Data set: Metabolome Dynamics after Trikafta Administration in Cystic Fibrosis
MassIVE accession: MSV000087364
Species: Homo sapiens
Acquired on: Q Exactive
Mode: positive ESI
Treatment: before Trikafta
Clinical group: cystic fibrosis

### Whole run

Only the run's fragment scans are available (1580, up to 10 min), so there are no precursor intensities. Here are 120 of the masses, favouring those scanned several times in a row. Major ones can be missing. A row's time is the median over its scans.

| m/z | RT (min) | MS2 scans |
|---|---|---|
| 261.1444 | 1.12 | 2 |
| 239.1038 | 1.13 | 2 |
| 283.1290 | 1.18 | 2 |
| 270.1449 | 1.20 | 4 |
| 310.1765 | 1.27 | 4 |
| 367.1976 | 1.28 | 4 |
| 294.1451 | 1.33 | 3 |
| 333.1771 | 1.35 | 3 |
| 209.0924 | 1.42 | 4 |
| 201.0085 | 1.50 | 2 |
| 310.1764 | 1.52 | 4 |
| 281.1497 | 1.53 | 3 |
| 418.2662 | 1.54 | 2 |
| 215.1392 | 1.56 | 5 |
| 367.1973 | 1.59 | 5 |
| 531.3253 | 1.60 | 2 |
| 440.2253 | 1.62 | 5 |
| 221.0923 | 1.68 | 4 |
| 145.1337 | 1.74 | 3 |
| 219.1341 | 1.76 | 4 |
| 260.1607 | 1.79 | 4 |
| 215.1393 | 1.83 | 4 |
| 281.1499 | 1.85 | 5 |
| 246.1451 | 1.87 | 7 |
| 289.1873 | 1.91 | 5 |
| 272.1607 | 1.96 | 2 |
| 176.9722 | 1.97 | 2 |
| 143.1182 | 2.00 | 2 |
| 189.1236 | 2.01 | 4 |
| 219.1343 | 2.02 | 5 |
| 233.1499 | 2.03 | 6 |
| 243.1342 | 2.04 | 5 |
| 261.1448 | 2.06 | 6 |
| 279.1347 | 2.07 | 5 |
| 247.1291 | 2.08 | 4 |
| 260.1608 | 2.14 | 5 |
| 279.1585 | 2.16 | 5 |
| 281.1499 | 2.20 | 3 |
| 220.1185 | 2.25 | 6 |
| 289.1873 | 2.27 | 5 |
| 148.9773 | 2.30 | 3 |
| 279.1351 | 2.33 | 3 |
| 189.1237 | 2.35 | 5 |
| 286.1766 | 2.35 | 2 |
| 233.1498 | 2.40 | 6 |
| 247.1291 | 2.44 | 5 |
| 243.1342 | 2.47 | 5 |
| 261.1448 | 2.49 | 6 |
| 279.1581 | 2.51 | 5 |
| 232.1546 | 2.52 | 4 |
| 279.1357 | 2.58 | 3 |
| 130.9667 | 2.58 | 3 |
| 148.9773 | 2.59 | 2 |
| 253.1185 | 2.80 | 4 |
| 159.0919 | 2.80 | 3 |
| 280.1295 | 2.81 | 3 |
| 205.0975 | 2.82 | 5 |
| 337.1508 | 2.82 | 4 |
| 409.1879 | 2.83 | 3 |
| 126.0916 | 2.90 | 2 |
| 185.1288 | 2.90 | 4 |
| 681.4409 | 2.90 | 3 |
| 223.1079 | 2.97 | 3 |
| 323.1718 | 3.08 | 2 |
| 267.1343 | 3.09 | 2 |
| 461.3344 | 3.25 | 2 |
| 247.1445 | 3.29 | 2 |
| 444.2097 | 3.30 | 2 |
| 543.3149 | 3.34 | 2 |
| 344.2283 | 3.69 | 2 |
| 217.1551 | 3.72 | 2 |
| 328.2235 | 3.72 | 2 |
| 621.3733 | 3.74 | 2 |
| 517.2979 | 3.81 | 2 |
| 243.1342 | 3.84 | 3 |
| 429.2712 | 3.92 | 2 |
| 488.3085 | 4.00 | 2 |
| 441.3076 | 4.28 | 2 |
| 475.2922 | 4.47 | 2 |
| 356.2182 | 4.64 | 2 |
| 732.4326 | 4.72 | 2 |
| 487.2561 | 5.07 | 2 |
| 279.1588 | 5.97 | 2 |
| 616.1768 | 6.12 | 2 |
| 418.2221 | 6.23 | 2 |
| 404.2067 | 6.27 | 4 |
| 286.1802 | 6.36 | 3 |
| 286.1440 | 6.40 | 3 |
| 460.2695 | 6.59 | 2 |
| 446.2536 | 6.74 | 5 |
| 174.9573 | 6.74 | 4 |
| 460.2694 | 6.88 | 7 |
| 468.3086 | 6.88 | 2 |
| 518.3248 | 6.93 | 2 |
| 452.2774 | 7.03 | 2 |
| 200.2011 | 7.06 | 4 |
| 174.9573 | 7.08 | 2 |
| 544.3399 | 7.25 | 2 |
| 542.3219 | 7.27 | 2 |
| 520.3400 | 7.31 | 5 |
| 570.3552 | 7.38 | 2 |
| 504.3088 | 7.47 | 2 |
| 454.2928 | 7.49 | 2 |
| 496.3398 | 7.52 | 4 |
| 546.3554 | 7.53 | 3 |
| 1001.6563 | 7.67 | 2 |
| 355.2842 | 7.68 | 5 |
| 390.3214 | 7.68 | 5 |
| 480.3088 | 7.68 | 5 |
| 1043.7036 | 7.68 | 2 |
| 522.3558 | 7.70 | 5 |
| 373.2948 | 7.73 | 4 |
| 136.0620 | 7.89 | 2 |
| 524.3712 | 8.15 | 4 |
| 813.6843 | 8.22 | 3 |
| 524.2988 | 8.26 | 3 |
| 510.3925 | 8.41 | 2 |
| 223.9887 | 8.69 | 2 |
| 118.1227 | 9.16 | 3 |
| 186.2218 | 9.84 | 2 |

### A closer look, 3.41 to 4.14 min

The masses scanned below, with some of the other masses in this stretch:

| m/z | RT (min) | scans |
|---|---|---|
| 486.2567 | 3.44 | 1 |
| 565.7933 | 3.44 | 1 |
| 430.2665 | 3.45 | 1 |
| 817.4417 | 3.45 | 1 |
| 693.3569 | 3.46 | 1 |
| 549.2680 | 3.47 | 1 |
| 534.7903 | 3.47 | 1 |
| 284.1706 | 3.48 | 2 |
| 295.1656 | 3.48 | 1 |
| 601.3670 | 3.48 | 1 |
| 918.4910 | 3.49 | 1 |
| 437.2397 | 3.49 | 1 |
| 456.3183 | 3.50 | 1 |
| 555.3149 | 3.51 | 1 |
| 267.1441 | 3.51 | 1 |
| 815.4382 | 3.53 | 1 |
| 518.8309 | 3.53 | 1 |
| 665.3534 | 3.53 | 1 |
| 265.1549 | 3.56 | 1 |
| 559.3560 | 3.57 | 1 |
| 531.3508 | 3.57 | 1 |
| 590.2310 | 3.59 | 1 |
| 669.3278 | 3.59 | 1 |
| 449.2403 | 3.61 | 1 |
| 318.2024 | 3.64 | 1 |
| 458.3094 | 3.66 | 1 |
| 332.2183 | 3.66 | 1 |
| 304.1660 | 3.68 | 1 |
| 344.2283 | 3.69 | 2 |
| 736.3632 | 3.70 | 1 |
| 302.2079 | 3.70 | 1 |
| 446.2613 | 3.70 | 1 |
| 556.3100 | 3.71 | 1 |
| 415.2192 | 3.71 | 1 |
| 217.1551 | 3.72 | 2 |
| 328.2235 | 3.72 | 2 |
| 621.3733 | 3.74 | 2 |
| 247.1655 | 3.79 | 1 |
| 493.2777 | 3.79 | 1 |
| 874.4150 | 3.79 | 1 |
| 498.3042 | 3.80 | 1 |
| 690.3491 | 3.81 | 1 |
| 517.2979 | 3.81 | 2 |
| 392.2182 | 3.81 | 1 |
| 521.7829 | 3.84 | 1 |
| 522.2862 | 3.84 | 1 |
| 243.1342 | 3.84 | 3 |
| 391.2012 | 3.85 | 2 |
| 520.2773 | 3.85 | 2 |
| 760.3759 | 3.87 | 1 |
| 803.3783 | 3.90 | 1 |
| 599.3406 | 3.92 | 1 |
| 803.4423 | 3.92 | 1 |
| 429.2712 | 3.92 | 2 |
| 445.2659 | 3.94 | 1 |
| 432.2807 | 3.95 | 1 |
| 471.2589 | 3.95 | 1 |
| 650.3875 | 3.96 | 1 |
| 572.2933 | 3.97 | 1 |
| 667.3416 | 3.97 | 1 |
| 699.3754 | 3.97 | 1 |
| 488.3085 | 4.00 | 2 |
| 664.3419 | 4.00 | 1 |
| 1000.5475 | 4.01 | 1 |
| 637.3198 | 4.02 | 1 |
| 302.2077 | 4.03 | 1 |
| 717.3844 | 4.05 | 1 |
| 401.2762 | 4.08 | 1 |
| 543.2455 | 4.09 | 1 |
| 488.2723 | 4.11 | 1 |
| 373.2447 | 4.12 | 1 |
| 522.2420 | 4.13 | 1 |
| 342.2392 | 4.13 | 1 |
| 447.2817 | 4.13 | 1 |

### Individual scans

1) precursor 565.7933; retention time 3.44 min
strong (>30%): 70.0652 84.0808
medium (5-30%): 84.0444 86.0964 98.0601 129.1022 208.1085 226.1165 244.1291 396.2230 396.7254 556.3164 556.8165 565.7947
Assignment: Fragments with one fitting formula: 129.1022 C6H13N2O+, 98.0601 C5H8NO+, 86.0964 C5H12N+, 84.0808 C5H10N+, 84.0444 C4H6NO+, 70.0652 C4H8N+. Commonly read as 86.0964 (leucine or isoleucine immonium), 84.0808 (lysine or pipecolate immonium), 70.0652 (proline immonium), though other structures fit. No formula scored well. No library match.

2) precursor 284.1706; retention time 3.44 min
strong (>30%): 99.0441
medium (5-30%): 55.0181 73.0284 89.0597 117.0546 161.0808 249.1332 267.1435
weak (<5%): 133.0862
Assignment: Ion formula C11H26NO7+; adduct and structure open.
Peaks: 55.0181: C3H3O+; 73.0284: C3H5O2+; 89.0597: C4H9O2+; 99.0441: C5H7O2+; 117.0546: C5H9O3+; 249.1332: C11H21O6+; 267.1435: C11H23O7+

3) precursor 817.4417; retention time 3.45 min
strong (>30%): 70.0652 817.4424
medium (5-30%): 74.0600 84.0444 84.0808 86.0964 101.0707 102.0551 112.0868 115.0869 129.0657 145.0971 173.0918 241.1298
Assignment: Likely formula C34H60N10O13 ([M+H]+, ion C34H61N10O13+).
Peaks: 70.0652: C4H8N+; 74.0600: C3H8NO+; 84.0444: C4H6NO+; 84.0808: C5H10N+; 86.0964: C5H12N+; 101.0707: C4H9N2O+; 102.0551: C4H8NO2+; 112.0868: C5H10N3+; 115.0869: C5H11N2O+; 129.0657: C5H9N2O2+; 145.0971: C6H13N2O2+; 173.0918: C7H13N2O3+; 241.1298: C10H17N4O3+; 817.4424: precursor

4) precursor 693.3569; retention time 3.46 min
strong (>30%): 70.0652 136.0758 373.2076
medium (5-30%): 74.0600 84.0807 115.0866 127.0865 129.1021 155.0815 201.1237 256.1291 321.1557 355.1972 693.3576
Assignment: Likely formula C31H48N8O10 ([M+H]+, ion C31H49N8O10+). Class: Carboxylic acids and derivatives.
Peaks: 70.0652: C4H8N+; 74.0600: C3H8NO+; 84.0807: C5H10N+; 115.0866: C5H11N2O+; 127.0865: C6H11N2O+; 129.1021: C6H13N2O+; 136.0758: C8H10NO+; 155.0815: C7H11N2O2+; 201.1237: C9H17N2O3+; 256.1291: C11H18N3O4+; 693.3576: precursor

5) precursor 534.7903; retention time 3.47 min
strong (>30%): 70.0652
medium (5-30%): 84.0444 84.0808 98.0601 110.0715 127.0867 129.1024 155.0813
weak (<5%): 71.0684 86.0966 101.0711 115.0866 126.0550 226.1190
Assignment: Fragments with one fitting formula: 155.0813 C7H11N2O2+, 129.1024 C6H13N2O+, 127.0867 C6H11N2O+, 110.0715 C5H8N3+, 98.0601 C5H8NO+, 84.0808 C5H10N+, 84.0444 C4H6NO+, 70.0652 C4H8N+. Commonly read as 70.0652 (proline immonium), though other structures fit. No formula scored well. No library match.

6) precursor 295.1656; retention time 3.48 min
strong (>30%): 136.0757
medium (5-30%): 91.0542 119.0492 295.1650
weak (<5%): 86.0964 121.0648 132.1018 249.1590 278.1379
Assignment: [M+H]+ of C15H22N2O4: H-Tyr-Leu-OH, CC(C)CC(NC(=O)C(N)Cc1ccc(O)cc1)C(=O)O, or an isomer much like it. Class: Carboxylic acids and derivatives.
Peaks: 86.0964: C5H12N+; 91.0542: C7H7+; 119.0492: C8H7O+; 136.0757: C8H10NO+; 295.1650: precursor
Ranked candidates for C15H22N2O4 [M+H]+: H-Tyr-Leu-OH, CC(C)CC(NC(=O)C(N)Cc1ccc(O)cc1)C(=O)O: 40%; H-Tyr-Ile-OH, CCC(C)C(NC(=O)C(N)Cc1ccc(O)cc1)C(=O)O: 9%; not listed: 51%

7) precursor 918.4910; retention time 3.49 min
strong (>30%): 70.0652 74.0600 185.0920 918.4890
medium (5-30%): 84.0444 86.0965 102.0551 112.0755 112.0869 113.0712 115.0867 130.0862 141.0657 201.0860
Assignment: Ion formula probably C38H68N11O15+.
Peaks: 70.0652: C4H8N+; 74.0600: C3H8NO+; 84.0444: C4H6NO+; 86.0965: C5H12N+; 102.0551: C4H8NO2+; 112.0755: C6H10NO+; 112.0869: C5H10N3+; 113.0712: C5H9N2O+; 115.0867: C5H11N2O+; 130.0862: C6H12NO2+; 141.0657: C6H9N2O2+; 185.0920: C8H13N2O3+; 201.0860: C6H11N5O3+•; 918.4890: precursor

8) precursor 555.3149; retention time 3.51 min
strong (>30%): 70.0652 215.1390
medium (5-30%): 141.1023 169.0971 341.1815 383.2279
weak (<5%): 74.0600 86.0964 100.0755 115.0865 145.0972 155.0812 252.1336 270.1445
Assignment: Likely formula C25H42N6O8 ([M+H]+, ion C25H43N6O8+). Class: Polypeptides.
Peaks: 70.0652: C4H8N+; 141.1023: C7H13N2O+; 169.0971: C8H13N2O2+; 215.1390: C10H19N2O3+; 341.1815: C15H25N4O5+; 383.2279: C18H31N4O5+

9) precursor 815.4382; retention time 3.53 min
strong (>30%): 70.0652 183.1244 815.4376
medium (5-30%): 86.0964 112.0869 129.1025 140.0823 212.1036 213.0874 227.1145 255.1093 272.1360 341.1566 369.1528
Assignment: Ion formula probably C33H59N12O12+.
Peaks: 70.0652: C4H8N+; 86.0964: C5H12N+; 112.0869: C5H10N3+; 129.1025: C6H13N2O+; 140.0823: C6H10N3O+; 183.1244: C8H15N4O+; 212.1036: C9H14N3O3+; 227.1145: C9H15N4O3+; 815.4376: precursor

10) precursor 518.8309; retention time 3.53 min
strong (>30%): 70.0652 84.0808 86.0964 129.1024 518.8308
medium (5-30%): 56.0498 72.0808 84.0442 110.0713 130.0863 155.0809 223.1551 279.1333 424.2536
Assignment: Fragments with one fitting formula: 130.0863 C6H12NO2+, 129.1024 C6H13N2O+, 110.0713 C5H8N3+, 86.0964 C5H12N+, 84.0808 C5H10N+, 84.0442 C4H6NO+, 72.0808 C4H10N+, 70.0652 C4H8N+, 56.0498 C3H6N+. Commonly read as 110.0713 (histidine immonium), 86.0964 (leucine or isoleucine immonium), 84.0808 (lysine or pipecolate immonium), though other structures fit. No formula scored well. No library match.

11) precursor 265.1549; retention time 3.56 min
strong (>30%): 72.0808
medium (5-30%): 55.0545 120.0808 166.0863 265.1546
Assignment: [M+H]+ of C14H20N2O3; probably Valylphenylalanine, CC(C)C(N)C(=O)NC(Cc1ccccc1)C(=O)O or a near isomer. Class: Carboxylic acids and derivatives.
Peaks: 55.0545: C4H7+; 72.0808: C4H10N+; 120.0808: C8H10N+; 166.0863: C9H12NO2+; 265.1546: precursor

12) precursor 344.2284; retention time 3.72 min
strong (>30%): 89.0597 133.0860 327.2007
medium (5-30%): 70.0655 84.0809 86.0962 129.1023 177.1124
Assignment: C14H30O8, seen as [M+NH4]+; assigned to heptaethylene glycol, OCCOCCOCCOCCOCCOCCOCCO. Class: Organooxygen compounds.
Peaks: 89.0597: C4H9O2+ from *CCOCCO; 133.0860: C6H13O3+ from *CCOCCOCCO; 177.1124: C8H17O4+ from *CCOCCOCCOCCO; 327.2007: C14H31O8+
Ranked candidates for C14H30O8 [M+NH4]+: heptaethylene glycol, OCCOCCOCCOCCOCCOCCOCCO: 93%; not listed: 7%

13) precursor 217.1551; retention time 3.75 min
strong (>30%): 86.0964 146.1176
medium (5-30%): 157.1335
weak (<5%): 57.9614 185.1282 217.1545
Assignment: Likely formula C10H20N2O3 ([M+H]+, ion C10H21N2O3+). Class: Carboxylic acids and derivatives.
Peaks: 86.0964: C5H12N+; 146.1176: C7H16NO2+; 157.1335: C8H17N2O+; 217.1545: precursor

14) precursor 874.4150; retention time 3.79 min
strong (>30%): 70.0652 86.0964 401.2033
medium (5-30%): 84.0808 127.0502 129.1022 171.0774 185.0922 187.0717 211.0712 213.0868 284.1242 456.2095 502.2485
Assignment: Ion formula probably C36H60N9O16+.
Peaks: 70.0652: C4H8N+; 84.0808: C5H10N+; 86.0964: C5H12N+; 127.0502: C5H7N2O2+; 129.1022: C6H13N2O+; 171.0774: C7H11N2O3+; 185.0922: C8H13N2O3+; 211.0712: C9H11N2O4+; 213.0868: C9H13N2O4+; 284.1242: C12H18N3O5+

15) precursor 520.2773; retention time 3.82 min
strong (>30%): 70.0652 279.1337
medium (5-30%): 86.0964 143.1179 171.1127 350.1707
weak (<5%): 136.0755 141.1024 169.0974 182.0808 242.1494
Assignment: Likely formula C25H37N5O7 ([M+H]+, ion C25H38N5O7+). Class: Polypeptides.
Peaks: 70.0652: C4H8N+; 86.0964: C5H12N+; 143.1179: C7H15N2O+; 171.1127: C8H15N2O2+; 279.1337: C14H19N2O4+; 350.1707: C17H24N3O5+

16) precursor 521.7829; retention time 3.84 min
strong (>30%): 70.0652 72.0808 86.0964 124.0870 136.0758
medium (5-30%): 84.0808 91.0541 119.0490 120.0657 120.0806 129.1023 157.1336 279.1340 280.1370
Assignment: Fragments with one fitting formula: 157.1336 C8H17N2O+, 136.0758 C8H10NO+, 129.1023 C6H13N2O+, 124.0870 C6H10N3+, 120.0806 C8H10N+, 120.0657 C4H10NO3+, 91.0541 C7H7+, 86.0964 C5H12N+, 84.0808 C5H10N+, 72.0808 C4H10N+, 70.0652 C4H8N+. Commonly read as 136.0758 (tyrosine immonium), 120.0806 (phenylalanine immonium), 91.0541 (benzyl or tropylium), though other structures fit. No formula scored well. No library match.

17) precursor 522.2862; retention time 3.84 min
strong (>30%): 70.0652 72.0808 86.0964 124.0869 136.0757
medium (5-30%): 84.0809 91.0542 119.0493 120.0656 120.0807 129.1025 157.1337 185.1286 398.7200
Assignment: Fragments with one fitting formula: 157.1337 C8H17N2O+, 136.0757 C8H10NO+, 129.1025 C6H13N2O+, 124.0869 C6H10N3+, 120.0807 C8H10N+, 120.0656 C4H10NO3+, 91.0542 C7H7+, 86.0964 C5H12N+, 84.0809 C5H10N+, 72.0808 C4H10N+, 70.0652 C4H8N+. Commonly read as 136.0757 (tyrosine immonium), 91.0542 (benzyl or tropylium), 86.0964 (leucine or isoleucine immonium), though other structures fit. No formula scored well. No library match.

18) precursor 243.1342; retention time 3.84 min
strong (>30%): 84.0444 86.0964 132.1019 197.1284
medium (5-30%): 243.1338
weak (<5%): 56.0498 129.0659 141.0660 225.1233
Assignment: Ion formula C11H19N2O4+; adduct and structure open. Class: Carboxylic acids and derivatives.
Peaks: 84.0444: C4H6NO+; 86.0964: C5H12N+; 132.1019: C6H14NO2+; 197.1284: C10H17N2O2+; 243.1338: precursor

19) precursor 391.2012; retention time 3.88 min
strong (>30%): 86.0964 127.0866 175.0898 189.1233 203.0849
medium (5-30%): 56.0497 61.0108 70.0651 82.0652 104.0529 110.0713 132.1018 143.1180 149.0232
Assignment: Likely formula C16H30N4O5S ([M+H]+, ion C16H31N4O5S+). Class: Polypeptides.
Peaks: 56.0497: C3H6N+; 61.0108: C2H5S+; 70.0651: C4H8N+; 82.0652: C5H8N+; 86.0964: C5H12N+; 104.0529: C4H10NS+; 110.0713: C5H8N3+; 127.0866: C6H11N2O+; 132.1018: C6H14NO2+; 143.1180: C7H15N2O+; 149.0232: C8H5O3+; 175.0898: C7H15N2OS+; 189.1233: C8H17N2O3+

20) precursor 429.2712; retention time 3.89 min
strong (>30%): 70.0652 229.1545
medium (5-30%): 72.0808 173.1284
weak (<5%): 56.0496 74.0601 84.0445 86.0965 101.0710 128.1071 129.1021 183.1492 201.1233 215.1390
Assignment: Likely formula C20H36N4O6 ([M+H]+, ion C20H37N4O6+).
Peaks: 70.0652: C4H8N+; 72.0808: C4H10N+; 74.0601: C3H8NO+; 86.0965: C5H12N+; 101.0710: C4H9N2O+; 128.1071: C7H14NO+; 173.1284: C8H17N2O2+; 215.1390: C10H19N2O3+; 229.1545: C11H21N2O3+
Ranked candidates for C20H36N4O6 [M+H]+: CCC(C)C(NC(=O)C1CCCN1C(=O)C(NC(=O)C(N)C(C)O)C(C)C)C(=O)O (in silico): 9%; CC(C)CC(NC(=O)C1CCCN1C(=O)C(NC(=O)C(N)C(C)O)C(C)C)C(=O)O (in silico): 3%; not listed: 88%

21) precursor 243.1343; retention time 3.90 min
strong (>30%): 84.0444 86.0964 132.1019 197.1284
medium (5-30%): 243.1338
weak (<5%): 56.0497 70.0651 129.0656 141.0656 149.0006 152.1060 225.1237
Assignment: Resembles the [M+H]+ spectrum of Pyroglutamylvaline (CC(C)C(NC(=O)C1CCC(=O)N1)C(=O)O, m/z 229.1183); the precursor differs by +CH2. (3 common, 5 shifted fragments) So [M+H]+ of C11H18N2O4. Likely change: one more CH2 (methylated form or homolog). The scaffold is a hypothesis.
Peaks: 56.0497: C3H6N+; 70.0651: C4H8N+; 84.0444: C4H6NO+; 86.0964: C5H12N+; 129.0656: C5H9N2O2+; 132.1019: C6H14NO2+; 152.1060: C9H14NO+; 197.1284: C10H17N2O2+; 225.1237: C11H17N2O3+; 243.1338: precursor

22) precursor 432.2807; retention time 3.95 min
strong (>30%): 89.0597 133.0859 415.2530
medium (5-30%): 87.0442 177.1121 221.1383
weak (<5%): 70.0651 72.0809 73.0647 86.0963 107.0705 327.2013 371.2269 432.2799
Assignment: Likely Nonaethylene glycol, OCCOCCOCCOCCOCCOCCOCCOCCOCCO (C18H38O10, [M+NH4]+). Class: Organooxygen compounds.
Peaks: 87.0442: C4H7O2+; 89.0597: C4H9O2+ from *CCOCCO; 133.0859: C6H13O3+ from *CCOCCOCCO; 177.1121: C8H17O4+ from *CCOCCOCCOCCO; 221.1383: C10H21O5+ from *CCOCCOCCOCCOCCO; 415.2530: C18H39O10+; 432.2799: precursor
Ranked candidates for C18H38O10 [M+NH4]+: Nonaethylene glycol, OCCOCCOCCOCCOCCOCCOCCOCCOCCO: 88%; not listed: 12%

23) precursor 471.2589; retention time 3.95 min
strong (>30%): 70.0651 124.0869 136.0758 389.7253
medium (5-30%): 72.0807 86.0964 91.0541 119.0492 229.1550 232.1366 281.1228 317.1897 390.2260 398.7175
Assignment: Fragments with one fitting formula: 136.0758 C8H10NO+, 124.0869 C6H10N3+, 91.0541 C7H7+, 86.0964 C5H12N+, 72.0807 C4H10N+, 70.0651 C4H8N+. Commonly read as 136.0758 (tyrosine immonium), 91.0541 (benzyl or tropylium), 86.0964 (leucine or isoleucine immonium), though other structures fit. No formula scored well. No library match.

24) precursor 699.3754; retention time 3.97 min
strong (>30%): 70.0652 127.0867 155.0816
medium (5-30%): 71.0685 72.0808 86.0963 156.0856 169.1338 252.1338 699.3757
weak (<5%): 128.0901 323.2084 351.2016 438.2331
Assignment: Likely formula C31H51N7O11 ([M+H]+, ion C31H52N7O11+). Class: Polypeptides. The selected precursor is its M+1 isotope peak.

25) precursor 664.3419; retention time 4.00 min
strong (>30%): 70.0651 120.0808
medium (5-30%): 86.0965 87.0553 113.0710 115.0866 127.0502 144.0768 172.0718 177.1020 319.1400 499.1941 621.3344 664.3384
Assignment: Precursor loses HNCO to 621.3344. Fragments with one fitting formula: 172.0718 C6H10N3O3+, 144.0768 C5H10N3O2+, 127.0502 C5H7N2O2+, 120.0808 C8H10N+, 115.0866 C5H11N2O+, 113.0710 C5H9N2O+, 87.0553 C3H7N2O+, 86.0965 C5H12N+, 70.0651 C4H8N+. Commonly read as 120.0808 (phenylalanine immonium), 86.0965 (leucine or isoleucine immonium), 70.0651 (proline immonium), though other structures fit. No formula scored well. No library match.

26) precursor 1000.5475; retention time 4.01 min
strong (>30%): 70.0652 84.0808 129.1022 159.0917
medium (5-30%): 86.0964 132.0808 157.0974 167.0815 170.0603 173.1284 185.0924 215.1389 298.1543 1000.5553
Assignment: Fragments with one fitting formula: 173.1284 C8H17N2O2+, 167.0815 C8H11N2O2+, 159.0917 C10H11N2+, 157.0974 C7H13N2O2+, 132.0808 C9H10N+, 129.1022 C6H13N2O+, 86.0964 C5H12N+, 84.0808 C5H10N+, 70.0652 C4H8N+. Commonly read as 159.0917 (tryptophan immonium), 84.0808 (lysine or pipecolate immonium), 70.0652 (proline immonium), though other structures fit. No formula scored well. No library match.

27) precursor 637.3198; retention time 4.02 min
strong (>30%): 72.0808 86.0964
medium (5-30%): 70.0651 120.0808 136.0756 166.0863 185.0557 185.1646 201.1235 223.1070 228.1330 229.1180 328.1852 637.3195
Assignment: Ion formula probably C29H45N6O10+.
Peaks: 70.0651: C4H8N+; 72.0808: C4H10N+; 86.0964: C5H12N+; 120.0808: C8H10N+; 136.0756: C8H10NO+; 166.0863: C9H12NO2+; 185.0557: C7H9N2O4+; 185.1646: C10H21N2O+; 201.1235: C9H17N2O3+; 223.1070: C11H15N2O3+; 229.1180: C10H17N2O4+; 637.3195: precursor

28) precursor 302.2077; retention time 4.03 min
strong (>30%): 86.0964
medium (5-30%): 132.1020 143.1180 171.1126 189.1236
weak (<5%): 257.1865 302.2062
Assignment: Likely formula C14H27N3O4 ([M+H]+, ion C14H28N3O4+).
Peaks: 86.0964: C5H12N+; 132.1020: C6H14NO2+; 143.1180: C7H15N2O+; 171.1126: C8H15N2O2+; 189.1236: C8H17N2O3+; 302.2062: precursor
Ranked candidates for C14H27N3O4 [M+H]+: CC(C)CC(N)C(=O)NCC(=O)NC(CC(C)C)C(=O)O: 13%; Leu-Gly-Ile, CCC(C)C(NC(=O)CNC(=O)C(N)CC(C)C)C(=O)O: 8%; Ile-Gly-Leu, CCC(C)C(N)C(=O)NCC(=O)NC(CC(C)C)C(=O)O: 7%; Ile-Gly-Ile, CCC(C)C(N)C(=O)NCC(=O)NC(C(=O)O)C(C)CC: 5%; not listed: 67%

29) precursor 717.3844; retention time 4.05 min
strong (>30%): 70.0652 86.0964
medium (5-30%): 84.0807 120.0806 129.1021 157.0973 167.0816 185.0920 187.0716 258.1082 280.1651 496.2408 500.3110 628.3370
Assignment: Likely formula C31H53N7O12 ([M+H]+, ion C31H54N7O12+). The selected precursor is its M+1 isotope peak.

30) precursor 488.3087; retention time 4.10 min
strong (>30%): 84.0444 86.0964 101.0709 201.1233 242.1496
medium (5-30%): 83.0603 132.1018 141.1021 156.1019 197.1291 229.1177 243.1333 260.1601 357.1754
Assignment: Ion formula C22H42N5O7+; adduct and structure open. Another ion of the same compound would help confirm this.
Peaks: 83.0603: C4H7N2+; 84.0444: C4H6NO+; 86.0964: C5H12N+; 101.0709: C4H9N2O+; 132.1018: C6H14NO2+; 141.1021: C7H13N2O+; 156.1019: C8H14NO2+; 197.1291: C10H17N2O2+; 201.1233: C9H17N2O3+; 229.1177: C10H17N2O4+; 242.1496: C11H20N3O3+; 243.1333: C11H19N2O4+; 260.1601: C11H22N3O4+; 357.1754: C15H25N4O6+

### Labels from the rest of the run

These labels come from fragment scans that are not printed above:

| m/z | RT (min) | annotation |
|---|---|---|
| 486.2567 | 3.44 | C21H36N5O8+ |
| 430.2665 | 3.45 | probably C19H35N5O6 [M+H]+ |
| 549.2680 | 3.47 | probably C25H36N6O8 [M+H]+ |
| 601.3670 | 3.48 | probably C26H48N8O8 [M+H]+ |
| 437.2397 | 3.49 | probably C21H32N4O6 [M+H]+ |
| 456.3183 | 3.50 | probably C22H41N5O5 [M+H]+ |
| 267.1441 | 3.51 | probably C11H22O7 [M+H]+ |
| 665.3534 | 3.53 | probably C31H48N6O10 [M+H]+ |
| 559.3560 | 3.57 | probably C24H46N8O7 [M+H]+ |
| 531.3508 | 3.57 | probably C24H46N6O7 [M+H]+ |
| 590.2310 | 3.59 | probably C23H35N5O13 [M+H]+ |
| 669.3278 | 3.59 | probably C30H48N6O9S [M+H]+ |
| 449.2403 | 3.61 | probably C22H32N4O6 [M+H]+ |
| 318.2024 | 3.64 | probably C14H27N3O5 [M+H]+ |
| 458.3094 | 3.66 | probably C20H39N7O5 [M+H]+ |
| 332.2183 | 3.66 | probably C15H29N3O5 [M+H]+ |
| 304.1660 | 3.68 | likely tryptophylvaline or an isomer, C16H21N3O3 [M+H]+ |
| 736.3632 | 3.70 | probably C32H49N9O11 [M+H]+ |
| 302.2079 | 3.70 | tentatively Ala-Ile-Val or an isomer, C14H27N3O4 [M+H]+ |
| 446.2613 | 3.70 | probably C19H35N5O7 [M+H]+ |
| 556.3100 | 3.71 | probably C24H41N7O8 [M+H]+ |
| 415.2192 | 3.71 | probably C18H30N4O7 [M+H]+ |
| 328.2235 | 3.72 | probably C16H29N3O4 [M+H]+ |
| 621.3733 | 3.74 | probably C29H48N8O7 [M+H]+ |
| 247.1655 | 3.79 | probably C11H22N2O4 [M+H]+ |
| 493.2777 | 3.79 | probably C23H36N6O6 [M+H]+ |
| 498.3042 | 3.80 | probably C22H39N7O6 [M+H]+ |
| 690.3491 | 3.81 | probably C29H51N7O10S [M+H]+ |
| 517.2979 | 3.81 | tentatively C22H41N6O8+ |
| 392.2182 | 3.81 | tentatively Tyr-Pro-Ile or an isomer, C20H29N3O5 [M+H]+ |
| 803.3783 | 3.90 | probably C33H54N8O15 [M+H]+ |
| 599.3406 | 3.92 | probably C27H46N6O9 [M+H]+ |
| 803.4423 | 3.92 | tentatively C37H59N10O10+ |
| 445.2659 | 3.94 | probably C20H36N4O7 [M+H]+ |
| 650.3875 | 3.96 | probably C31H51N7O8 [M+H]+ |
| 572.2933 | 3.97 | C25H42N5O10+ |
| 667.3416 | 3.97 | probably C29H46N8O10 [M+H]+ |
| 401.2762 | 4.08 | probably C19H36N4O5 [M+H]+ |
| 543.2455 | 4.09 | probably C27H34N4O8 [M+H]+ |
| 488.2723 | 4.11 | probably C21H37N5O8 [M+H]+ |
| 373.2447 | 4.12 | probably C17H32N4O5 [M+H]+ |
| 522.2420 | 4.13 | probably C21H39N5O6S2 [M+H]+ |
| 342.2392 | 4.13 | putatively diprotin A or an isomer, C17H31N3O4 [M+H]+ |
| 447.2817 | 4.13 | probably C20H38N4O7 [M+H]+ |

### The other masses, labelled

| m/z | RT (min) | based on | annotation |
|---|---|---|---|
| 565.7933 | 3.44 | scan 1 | not assigned |
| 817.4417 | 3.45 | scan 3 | probably C34H60N10O13 [M+H]+ |
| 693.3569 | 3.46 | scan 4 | probably C31H48N8O10 [M+H]+ |
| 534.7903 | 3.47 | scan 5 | not assigned |
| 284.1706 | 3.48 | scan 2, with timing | probably [M+NH4]+ of the molecule that gives 267.1441 (C11H22O7) |
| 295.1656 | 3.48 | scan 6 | H-Tyr-Leu-OH or an isomer, C15H22N2O4 [M+H]+ |
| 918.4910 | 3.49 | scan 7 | tentatively C38H68N11O15+ |
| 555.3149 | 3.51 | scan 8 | probably C25H42N6O8 [M+H]+ |
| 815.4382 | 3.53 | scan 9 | tentatively C33H59N12O12+ |
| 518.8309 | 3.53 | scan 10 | not assigned |
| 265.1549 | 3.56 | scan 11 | likely Valylphenylalanine or an isomer, C14H20N2O3 [M+H]+ |
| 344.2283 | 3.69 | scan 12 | heptaethylene glycol, C14H30O8 [M+NH4]+, usually a lab contaminant |
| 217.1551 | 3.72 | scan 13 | probably C10H20N2O3 [M+H]+ |
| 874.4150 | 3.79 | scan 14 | tentatively C36H60N9O16+ |
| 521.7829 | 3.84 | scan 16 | not assigned |
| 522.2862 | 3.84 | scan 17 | not assigned |
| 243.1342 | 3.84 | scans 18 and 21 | probably C11H18N2O4 [M+H]+ |
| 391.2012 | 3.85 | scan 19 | probably C16H30N4O5S [M+H]+ |
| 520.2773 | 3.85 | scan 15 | probably C25H37N5O7 [M+H]+ |
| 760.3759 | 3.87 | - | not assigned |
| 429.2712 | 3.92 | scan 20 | probably C20H36N4O6 [M+H]+ |
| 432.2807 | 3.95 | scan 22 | likely Nonaethylene glycol, C18H38O10 [M+NH4]+, usually a lab contaminant |
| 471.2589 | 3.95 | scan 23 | not assigned |
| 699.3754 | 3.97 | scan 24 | perhaps an isotope peak of C31H52N7O11+ |
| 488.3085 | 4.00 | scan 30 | probably C22H42N5O7+ |
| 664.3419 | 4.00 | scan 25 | not assigned |
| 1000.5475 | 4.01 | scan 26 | not assigned |
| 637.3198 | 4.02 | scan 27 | tentatively C29H45N6O10+ |
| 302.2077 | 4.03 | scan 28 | probably C14H27N3O4 [M+H]+ |
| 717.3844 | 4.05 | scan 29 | perhaps an isotope peak of C31H54N7O12+ |

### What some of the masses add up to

- At 3.51 min, 2 masses probably come from one molecule, C11H22O7: 267.1441 [M+H]+ and 284.1706 [M+NH4]+.